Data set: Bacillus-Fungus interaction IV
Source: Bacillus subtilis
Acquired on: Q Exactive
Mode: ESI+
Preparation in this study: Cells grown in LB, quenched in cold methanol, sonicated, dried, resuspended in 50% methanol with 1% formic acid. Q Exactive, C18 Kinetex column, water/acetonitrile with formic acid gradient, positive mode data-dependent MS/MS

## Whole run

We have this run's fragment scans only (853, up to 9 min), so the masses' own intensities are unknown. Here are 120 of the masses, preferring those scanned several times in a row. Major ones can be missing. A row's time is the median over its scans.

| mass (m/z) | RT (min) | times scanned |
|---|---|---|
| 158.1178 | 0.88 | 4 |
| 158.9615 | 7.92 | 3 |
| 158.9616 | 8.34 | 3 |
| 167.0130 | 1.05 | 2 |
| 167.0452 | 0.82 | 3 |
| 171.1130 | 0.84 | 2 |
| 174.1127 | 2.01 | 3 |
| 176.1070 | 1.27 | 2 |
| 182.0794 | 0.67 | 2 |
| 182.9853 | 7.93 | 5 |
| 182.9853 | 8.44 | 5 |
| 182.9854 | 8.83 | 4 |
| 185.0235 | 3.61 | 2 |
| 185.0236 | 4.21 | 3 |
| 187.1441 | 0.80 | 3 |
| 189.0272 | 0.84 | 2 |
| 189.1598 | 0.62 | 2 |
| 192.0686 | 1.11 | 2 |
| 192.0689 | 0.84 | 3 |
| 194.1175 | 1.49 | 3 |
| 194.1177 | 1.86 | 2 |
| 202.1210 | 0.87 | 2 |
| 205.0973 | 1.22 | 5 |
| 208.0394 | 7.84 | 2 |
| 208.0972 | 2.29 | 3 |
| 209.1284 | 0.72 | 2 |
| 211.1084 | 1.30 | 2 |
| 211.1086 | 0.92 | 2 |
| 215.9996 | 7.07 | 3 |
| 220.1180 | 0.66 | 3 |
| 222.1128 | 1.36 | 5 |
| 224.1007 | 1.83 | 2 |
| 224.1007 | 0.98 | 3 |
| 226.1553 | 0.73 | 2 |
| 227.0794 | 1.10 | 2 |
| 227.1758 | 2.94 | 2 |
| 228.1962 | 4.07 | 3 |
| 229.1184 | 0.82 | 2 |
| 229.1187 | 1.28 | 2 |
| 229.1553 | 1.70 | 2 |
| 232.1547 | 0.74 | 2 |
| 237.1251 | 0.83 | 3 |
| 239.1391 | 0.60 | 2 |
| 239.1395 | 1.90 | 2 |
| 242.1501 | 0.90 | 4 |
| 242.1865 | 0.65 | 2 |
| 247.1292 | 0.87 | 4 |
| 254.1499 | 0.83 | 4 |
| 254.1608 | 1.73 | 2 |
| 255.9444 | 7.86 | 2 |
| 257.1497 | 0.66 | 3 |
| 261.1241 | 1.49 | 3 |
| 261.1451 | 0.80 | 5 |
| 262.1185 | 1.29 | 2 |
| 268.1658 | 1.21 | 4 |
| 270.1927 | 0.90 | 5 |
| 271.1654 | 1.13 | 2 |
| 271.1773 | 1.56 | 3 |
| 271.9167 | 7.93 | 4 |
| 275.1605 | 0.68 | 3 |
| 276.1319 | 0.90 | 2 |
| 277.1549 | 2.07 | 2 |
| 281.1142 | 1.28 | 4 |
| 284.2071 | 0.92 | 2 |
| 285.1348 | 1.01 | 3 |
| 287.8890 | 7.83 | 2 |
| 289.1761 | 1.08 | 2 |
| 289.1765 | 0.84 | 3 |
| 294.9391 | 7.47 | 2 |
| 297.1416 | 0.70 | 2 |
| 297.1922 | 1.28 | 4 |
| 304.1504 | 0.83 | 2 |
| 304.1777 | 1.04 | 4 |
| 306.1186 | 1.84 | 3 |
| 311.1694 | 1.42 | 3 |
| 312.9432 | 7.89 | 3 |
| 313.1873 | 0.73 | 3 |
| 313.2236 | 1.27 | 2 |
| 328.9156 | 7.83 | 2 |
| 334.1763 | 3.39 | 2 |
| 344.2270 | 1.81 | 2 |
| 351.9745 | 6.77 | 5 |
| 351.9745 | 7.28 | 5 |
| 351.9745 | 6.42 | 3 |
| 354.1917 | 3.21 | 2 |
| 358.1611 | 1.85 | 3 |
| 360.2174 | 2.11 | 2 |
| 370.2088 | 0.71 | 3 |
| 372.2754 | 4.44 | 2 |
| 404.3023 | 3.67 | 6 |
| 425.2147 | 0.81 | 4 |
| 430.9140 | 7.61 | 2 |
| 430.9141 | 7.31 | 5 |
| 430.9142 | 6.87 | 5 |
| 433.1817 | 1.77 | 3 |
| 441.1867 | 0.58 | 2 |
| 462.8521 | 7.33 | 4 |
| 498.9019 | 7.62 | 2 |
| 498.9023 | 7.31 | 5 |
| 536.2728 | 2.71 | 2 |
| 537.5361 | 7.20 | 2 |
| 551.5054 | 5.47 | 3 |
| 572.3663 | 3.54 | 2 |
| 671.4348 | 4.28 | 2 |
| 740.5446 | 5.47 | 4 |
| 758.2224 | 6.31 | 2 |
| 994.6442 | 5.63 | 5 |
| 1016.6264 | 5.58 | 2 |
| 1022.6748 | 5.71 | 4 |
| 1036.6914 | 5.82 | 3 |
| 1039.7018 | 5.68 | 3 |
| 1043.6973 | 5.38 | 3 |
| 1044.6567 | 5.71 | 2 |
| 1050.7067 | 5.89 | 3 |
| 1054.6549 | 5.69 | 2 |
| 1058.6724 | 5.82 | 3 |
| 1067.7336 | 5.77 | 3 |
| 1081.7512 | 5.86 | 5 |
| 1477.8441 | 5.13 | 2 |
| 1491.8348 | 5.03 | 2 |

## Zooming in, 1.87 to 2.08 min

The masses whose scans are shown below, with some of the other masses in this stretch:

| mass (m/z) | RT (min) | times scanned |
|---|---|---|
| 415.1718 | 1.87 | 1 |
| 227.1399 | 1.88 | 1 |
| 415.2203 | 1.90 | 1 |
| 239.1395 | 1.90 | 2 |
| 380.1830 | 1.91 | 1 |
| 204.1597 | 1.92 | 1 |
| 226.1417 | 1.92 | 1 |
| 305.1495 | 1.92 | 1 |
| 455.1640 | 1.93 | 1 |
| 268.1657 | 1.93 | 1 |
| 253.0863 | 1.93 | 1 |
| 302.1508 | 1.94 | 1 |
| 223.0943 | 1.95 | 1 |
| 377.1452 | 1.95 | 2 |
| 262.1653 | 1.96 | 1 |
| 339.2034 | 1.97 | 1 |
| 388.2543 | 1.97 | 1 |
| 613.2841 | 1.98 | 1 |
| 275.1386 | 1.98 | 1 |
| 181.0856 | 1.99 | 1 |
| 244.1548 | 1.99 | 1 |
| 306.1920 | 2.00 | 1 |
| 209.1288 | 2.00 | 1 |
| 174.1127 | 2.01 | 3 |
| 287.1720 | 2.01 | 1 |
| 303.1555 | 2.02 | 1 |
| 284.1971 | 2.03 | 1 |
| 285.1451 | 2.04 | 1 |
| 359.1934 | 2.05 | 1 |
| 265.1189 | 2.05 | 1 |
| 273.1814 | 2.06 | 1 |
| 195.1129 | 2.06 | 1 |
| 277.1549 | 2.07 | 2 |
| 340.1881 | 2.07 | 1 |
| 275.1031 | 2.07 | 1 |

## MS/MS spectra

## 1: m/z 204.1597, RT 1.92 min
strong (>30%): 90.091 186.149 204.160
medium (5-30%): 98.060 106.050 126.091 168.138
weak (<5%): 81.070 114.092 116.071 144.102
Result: Ion C10H22NO3+, likely [M+H]+ of C10H21NO3; structure open.
Candidates for C10H21NO3 [M+H]+, with the chance of each:
6-hydroxy-N-(4-hydroxybutyl)hexanamide, O=C(CCCCCO)NCCCCO (0.06)
CCCC(O)CC(=O)NCCCCO (in silico) (0.05)
none of these (0.89)
Annotated peaks:
m/z 204.160 precursor
m/z 186.149 C10H20NO2+
m/z 168.138 C10H18NO+
m/z 144.102 C7H14NO2+
m/z 126.091 C7H12NO+
m/z 106.050 C3H8NO3+
m/z 98.060 C5H8NO+
m/z 90.091 C4H12NO+

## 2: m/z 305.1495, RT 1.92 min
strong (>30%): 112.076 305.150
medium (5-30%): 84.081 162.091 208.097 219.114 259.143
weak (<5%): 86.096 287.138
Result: Ion C16H21N2O4+, likely [M+H]+ of C16H20N2O4; structure open.
Candidates for C16H20N2O4 [M+H]+, with the chance of each:
CC(=O)N1CCCC1C(=O)NC(Cc1ccccc1)C(=O)O (0.23)
CC(=O)NC(Cc1ccccc1)C(=O)N1CCCC1C(=O)O (0.04)
none of these (0.73)
Annotated peaks:
m/z 305.150 precursor
m/z 219.114 C12H15N2O2+
m/z 208.097 C11H14NO3+
m/z 162.091 C10H12NO+
m/z 112.076 C6H10NO+
m/z 86.096 C5H12N+
m/z 84.081 C5H10N+

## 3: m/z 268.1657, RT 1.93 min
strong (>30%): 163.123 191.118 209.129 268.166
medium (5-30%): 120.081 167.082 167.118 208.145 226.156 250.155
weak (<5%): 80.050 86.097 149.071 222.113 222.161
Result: Ion C13H22N3O3+, likely [M+H]+ of C13H21N3O3; structure open.
Annotated peaks:
m/z 268.166 precursor
m/z 250.155 C13H20N3O2+
m/z 226.156 C11H20N3O2+
m/z 222.161 C12H20N3O+
m/z 209.129 C11H17N2O2+
m/z 208.145 C11H18N3O+
m/z 191.118 C11H15N2O+
m/z 167.118 C9H15N2O+
m/z 167.082 C8H11N2O2+
m/z 163.123 C10H15N2+
m/z 149.071 C8H9N2O+
m/z 120.081 C8H10N+

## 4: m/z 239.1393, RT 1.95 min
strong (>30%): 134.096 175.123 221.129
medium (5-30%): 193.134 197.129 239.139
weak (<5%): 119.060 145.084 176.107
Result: Composition C12H19N2O3+; not identified further. May be an in-source fragment.
Annotated peaks:
m/z 239.139 precursor
m/z 221.129 C12H17N2O2+
m/z 197.129 C10H17N2O2+
m/z 193.134 C11H17N2O+
m/z 175.123 C11H15N2+
m/z 134.096 C9H12N+
m/z 119.060 C7H7N2+

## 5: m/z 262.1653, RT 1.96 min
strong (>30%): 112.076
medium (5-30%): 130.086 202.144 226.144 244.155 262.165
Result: Ion C12H24NO5+, likely [M+H]+ of C12H23NO5; structure open.
Annotated peaks:
m/z 262.165 precursor
m/z 244.155 C12H22NO4+
m/z 226.144 C12H20NO3+
m/z 202.144 C10H20NO3+
m/z 130.086 C6H12NO2+
m/z 112.076 C6H10NO+

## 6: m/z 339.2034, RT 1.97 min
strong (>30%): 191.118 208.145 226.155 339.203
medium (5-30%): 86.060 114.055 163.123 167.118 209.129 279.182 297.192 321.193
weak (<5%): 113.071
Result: Ion C16H27N4O4+, likely [M+H]+ of C16H26N4O4; structure open.
Annotated peaks:
m/z 339.203 precursor
m/z 321.193 C16H25N4O3+
m/z 297.192 C14H25N4O3+
m/z 279.182 C14H23N4O2+
m/z 226.155 C11H20N3O2+
m/z 209.129 C11H17N2O2+
m/z 208.145 C11H18N3O+
m/z 191.118 C11H15N2O+
m/z 167.118 C9H15N2O+
m/z 163.123 C10H15N2+
m/z 114.055 C5H8NO2+
m/z 86.060 C4H8NO+

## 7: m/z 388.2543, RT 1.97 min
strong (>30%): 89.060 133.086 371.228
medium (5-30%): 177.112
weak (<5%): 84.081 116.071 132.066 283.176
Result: Best structure, with high confidence: Octaethylene glycol, OCCOCCOCCOCCOCCOCCOCCOCCO (C16H34O9, [M+NH4]+).
Candidates for C16H34O9 [M+NH4]+, with the chance of each:
Octaethylene glycol, OCCOCCOCCOCCOCCOCCOCCOCCO (0.90)
none of these (0.10)
Annotated peaks:
m/z 371.228 C16H35O9+
m/z 283.176 C12H27O7+ from *OCCOCCOCCOCCOCCOCCO
m/z 177.112 C8H17O4+ from *CCOCCOCCOCCO
m/z 133.086 C6H13O3+ from *CCOCCOCCO
m/z 89.060 C4H9O2+ from *CCOCCO

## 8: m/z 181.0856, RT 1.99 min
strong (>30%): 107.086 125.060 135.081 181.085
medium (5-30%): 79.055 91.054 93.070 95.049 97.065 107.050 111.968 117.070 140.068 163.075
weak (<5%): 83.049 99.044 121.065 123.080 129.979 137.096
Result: Composition C10H13O3+; not identified further.
Annotated peaks:
m/z 181.085 precursor
m/z 163.075 C10H11O2+
m/z 135.081 C9H11O+
m/z 125.060 C7H9O2+
m/z 121.065 C8H9O+
m/z 117.070 C9H9+
m/z 107.086 C8H11+
m/z 107.050 C7H7O+
m/z 99.044 C5H7O2+
m/z 97.065 C6H9O+
m/z 95.049 C6H7O+
m/z 93.070 C7H9+
m/z 91.054 C7H7+
m/z 79.055 C6H7+

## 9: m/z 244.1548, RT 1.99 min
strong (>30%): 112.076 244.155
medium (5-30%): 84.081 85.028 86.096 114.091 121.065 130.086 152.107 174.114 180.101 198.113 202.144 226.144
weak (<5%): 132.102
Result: Appears at about the same time as scan 5, and the two masses fit one molecule, C12H23NO5, as [M+H]+ there and [M+H-H2O]+ here. The ion is then C12H22NO4+.
Annotated peaks:
m/z 244.155 precursor
m/z 226.144 C12H20NO3+
m/z 198.113 C10H16NO3+
m/z 152.107 C9H14NO+
m/z 130.086 C6H12NO2+
m/z 112.076 C6H10NO+
m/z 85.028 C4H5O2+
m/z 84.081 C5H10N+

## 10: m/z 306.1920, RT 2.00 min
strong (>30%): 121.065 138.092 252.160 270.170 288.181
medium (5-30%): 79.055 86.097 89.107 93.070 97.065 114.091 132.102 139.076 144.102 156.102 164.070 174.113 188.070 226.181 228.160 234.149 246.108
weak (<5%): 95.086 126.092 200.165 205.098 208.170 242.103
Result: Ion C14H28NO6+, likely [M+H]+ of C14H27NO6; structure open.
Annotated peaks:
m/z 288.181 C14H26NO5+
m/z 270.170 C14H24NO4+
m/z 252.160 C14H22NO3+
m/z 234.149 C14H20NO2+
m/z 228.160 C12H22NO3+
m/z 226.181 C13H24NO2+
m/z 174.113 C8H16NO3+
m/z 164.070 C9H10NO2+
m/z 156.102 C8H14NO2+
m/z 144.102 C7H14NO2+
m/z 139.076 C8H11O2+
m/z 138.092 C8H12NO+
m/z 132.102 C6H14NO2+
m/z 121.065 C8H9O+
m/z 114.091 C6H12NO+
m/z 97.065 C6H9O+
m/z 93.070 C7H9+
m/z 86.097 C5H12N+
m/z 79.055 C6H7+

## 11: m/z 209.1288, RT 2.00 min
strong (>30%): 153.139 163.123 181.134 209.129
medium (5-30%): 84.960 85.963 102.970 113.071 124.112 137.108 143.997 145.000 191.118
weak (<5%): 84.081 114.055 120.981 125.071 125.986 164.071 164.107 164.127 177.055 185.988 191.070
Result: Best ion formula, uncertain: C11H17N2O2+.
Annotated peaks:
m/z 209.129 precursor
m/z 191.118 C11H15N2O+
m/z 181.134 C10H17N2O+
m/z 164.107 C10H14NO+
m/z 164.071 C9H10NO2+
m/z 163.123 C10H15N2+
m/z 153.139 C9H17N2+
m/z 137.108 C8H13N2+
m/z 125.071 C6H9N2O+
m/z 124.112 C8H14N+
m/z 114.055 C5H8NO2+
m/z 113.071 C5H9N2O+
m/z 84.081 C5H10N+

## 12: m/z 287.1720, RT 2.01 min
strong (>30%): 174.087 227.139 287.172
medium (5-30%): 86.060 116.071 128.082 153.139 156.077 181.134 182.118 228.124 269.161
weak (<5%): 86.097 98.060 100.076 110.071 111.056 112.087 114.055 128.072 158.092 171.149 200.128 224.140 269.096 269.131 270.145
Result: Ion C12H23N4O4+, likely [M+H]+ of C12H22N4O4; structure open.
Annotated peaks:
m/z 287.172 precursor
m/z 269.161 C12H21N4O3+
m/z 228.124 C11H18NO4+
m/z 227.139 C11H19N2O3+
m/z 224.140 C11H18N3O2+
m/z 182.118 C10H16NO2+
m/z 181.134 C10H17N2O+
m/z 174.087 C6H12N3O3+
m/z 171.149 C9H19N2O+
m/z 158.092 C6H12N3O2+
m/z 156.077 C6H10N3O2+
m/z 153.139 C9H17N2+
m/z 128.082 C5H10N3O+
m/z 116.071 C5H10NO2+
m/z 114.055 C5H8NO2+
m/z 112.087 C5H10N3+
m/z 100.076 C5H10NO+
m/z 86.097 C5H12N+
m/z 86.060 C4H8NO+

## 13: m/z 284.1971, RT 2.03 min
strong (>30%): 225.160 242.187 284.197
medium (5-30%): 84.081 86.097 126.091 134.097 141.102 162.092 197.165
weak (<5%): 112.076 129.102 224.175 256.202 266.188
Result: Ion C14H26N3O3+, likely [M+H]+ of C14H25N3O3; structure open.
Candidates for C14H25N3O3 [M+H]+, with the chance of each:
CC(=O)NCCCCC1NC(=O)C(CC(C)C)NC1=O (in silico) (0.13)
none of these (0.87)
Annotated peaks:
m/z 284.197 precursor
m/z 242.187 C12H24N3O2+
m/z 225.160 C12H21N2O2+
m/z 224.175 C12H22N3O+
m/z 197.165 C11H21N2O+
m/z 141.102 C7H13N2O+
m/z 134.097 C9H12N+
m/z 126.091 C7H12NO+
m/z 86.097 C5H12N+
m/z 84.081 C5H10N+

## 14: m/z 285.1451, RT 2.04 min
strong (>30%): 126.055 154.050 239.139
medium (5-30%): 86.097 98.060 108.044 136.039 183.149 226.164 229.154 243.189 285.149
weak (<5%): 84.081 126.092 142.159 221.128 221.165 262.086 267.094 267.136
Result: Ion C13H21N2O5+, likely [M+H]+ of C13H20N2O5; structure open.
Annotated peaks:
m/z 239.139 C12H19N2O3+
m/z 183.149 C10H19N2O+
m/z 154.050 C7H8NO3+
m/z 136.039 C7H6NO2+
m/z 126.055 C6H8NO2+
m/z 108.044 C6H6NO+
m/z 98.060 C5H8NO+
m/z 86.097 C5H12N+
m/z 84.081 C5H10N+

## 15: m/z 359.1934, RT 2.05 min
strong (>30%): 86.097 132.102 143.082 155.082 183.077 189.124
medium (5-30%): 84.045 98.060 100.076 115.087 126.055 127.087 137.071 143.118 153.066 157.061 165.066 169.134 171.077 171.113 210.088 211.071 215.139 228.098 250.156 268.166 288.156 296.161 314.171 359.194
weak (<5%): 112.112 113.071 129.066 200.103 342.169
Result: Formula only (level 4): C15H26N4O6, [M+H]+.
Annotated peaks:
m/z 359.194 precursor
m/z 314.171 C14H24N3O5+
m/z 296.161 C14H22N3O4+
m/z 288.156 C12H22N3O5+
m/z 268.166 C13H22N3O3+
m/z 250.156 C13H20N3O2+
m/z 228.098 C9H14N3O4+
m/z 215.139 C10H19N2O3+
m/z 211.071 C9H11N2O4+
m/z 210.088 C9H12N3O3+
m/z 200.103 C8H14N3O3+
m/z 189.124 C8H17N2O3+
m/z 183.077 C8H11N2O3+
m/z 171.113 C8H15N2O2+
m/z 171.077 C7H11N2O3+
m/z 169.134 C9H17N2O+
m/z 165.066 C8H9N2O2+
m/z 157.061 C6H9N2O3+
m/z 155.082 C7H11N2O2+
m/z 153.066 C7H9N2O2+
m/z 143.118 C7H15N2O+
m/z 143.082 C6H11N2O2+
m/z 137.071 C7H9N2O+
m/z 132.102 C6H14NO2+
m/z 129.066 C5H9N2O2+
m/z 127.087 C6H11N2O+
m/z 126.055 C6H8NO2+
m/z 115.087 C5H11N2O+
m/z 100.076 C5H10NO+
m/z 98.060 C5H8NO+
m/z 86.097 C5H12N+
m/z 84.045 C4H6NO+

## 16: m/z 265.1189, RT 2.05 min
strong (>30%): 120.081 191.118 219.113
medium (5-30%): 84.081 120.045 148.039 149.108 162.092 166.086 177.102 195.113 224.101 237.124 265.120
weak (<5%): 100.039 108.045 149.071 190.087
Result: Ion C13H17N2O4+, likely [M+H]+ of C13H16N2O4; structure open.
Annotated peaks:
m/z 265.120 precursor
m/z 237.124 C12H17N2O3+
m/z 219.113 C12H15N2O2+
m/z 195.113 C10H15N2O2+
m/z 191.118 C11H15N2O+
m/z 177.102 C10H13N2O+
m/z 166.086 C9H12NO2+
m/z 162.092 C10H12NO+
m/z 149.108 C9H13N2+
m/z 149.071 C8H9N2O+
m/z 148.039 C8H6NO2+
m/z 120.081 C8H10N+
m/z 120.045 C7H6NO+
m/z 108.045 C6H6NO+
m/z 100.039 C4H6NO2+
m/z 84.081 C5H10N+

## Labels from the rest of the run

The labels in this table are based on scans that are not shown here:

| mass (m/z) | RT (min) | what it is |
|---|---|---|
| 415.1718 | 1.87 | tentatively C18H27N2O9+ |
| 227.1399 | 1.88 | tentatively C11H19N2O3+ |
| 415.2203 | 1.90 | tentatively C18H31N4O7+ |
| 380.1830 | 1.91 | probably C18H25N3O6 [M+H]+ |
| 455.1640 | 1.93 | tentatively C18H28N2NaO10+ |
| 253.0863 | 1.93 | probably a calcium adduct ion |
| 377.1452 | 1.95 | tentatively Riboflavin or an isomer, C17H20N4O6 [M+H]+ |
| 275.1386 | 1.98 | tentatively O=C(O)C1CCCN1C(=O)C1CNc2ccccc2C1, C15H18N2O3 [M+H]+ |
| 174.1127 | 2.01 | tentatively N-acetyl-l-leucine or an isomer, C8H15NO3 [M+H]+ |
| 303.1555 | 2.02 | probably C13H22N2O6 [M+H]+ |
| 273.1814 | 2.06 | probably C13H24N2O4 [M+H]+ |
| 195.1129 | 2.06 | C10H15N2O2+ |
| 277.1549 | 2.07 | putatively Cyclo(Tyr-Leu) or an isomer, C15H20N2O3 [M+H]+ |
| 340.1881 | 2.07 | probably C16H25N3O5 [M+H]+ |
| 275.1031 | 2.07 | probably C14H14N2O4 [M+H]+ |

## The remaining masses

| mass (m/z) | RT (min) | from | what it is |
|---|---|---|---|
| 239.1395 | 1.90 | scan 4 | C12H19N2O3+ |
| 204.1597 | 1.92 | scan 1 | probably C10H21NO3 [M+H]+ |
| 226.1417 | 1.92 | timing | probably [M+Na]+ of the molecule that gives 204.1597 (C10H21NO3) |
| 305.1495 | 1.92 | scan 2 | probably C16H20N2O4 [M+H]+ |
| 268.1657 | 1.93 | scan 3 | probably C13H21N3O3 [M+H]+ |
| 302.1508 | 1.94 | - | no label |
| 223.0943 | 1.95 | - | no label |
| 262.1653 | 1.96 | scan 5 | probably C12H23NO5 [M+H]+ |
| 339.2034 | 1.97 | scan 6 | probably C16H26N4O4 [M+H]+ |
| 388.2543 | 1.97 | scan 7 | Octaethylene glycol, C16H34O9 [M+NH4]+, usually a lab contaminant |
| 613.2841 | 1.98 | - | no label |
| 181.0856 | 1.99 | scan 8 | C10H13O3+ |
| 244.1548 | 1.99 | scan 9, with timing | probably [M+H-H2O]+ of the molecule that gives 262.1653 (C12H23NO5) |
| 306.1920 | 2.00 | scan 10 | probably C14H27NO6 [M+H]+ |
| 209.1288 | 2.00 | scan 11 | tentatively C11H17N2O2+ |
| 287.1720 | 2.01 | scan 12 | probably C12H22N4O4 [M+H]+ |
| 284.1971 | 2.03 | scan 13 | probably C14H25N3O3 [M+H]+ |
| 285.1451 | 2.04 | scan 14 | probably C13H20N2O5 [M+H]+ |
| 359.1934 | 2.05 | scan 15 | probably C15H26N4O6 [M+H]+ |
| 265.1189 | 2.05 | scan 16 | probably C13H16N2O4 [M+H]+ |

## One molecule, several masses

- At 1.92 min, 2 masses probably come from one molecule, C10H21NO3: 204.1597 [M+H]+ and 226.1417 [M+Na]+.
- At 1.96 min, 2 masses probably come from one molecule, C12H23NO5: 262.1653 [M+H]+ and 244.1548 [M+H-H2O]+.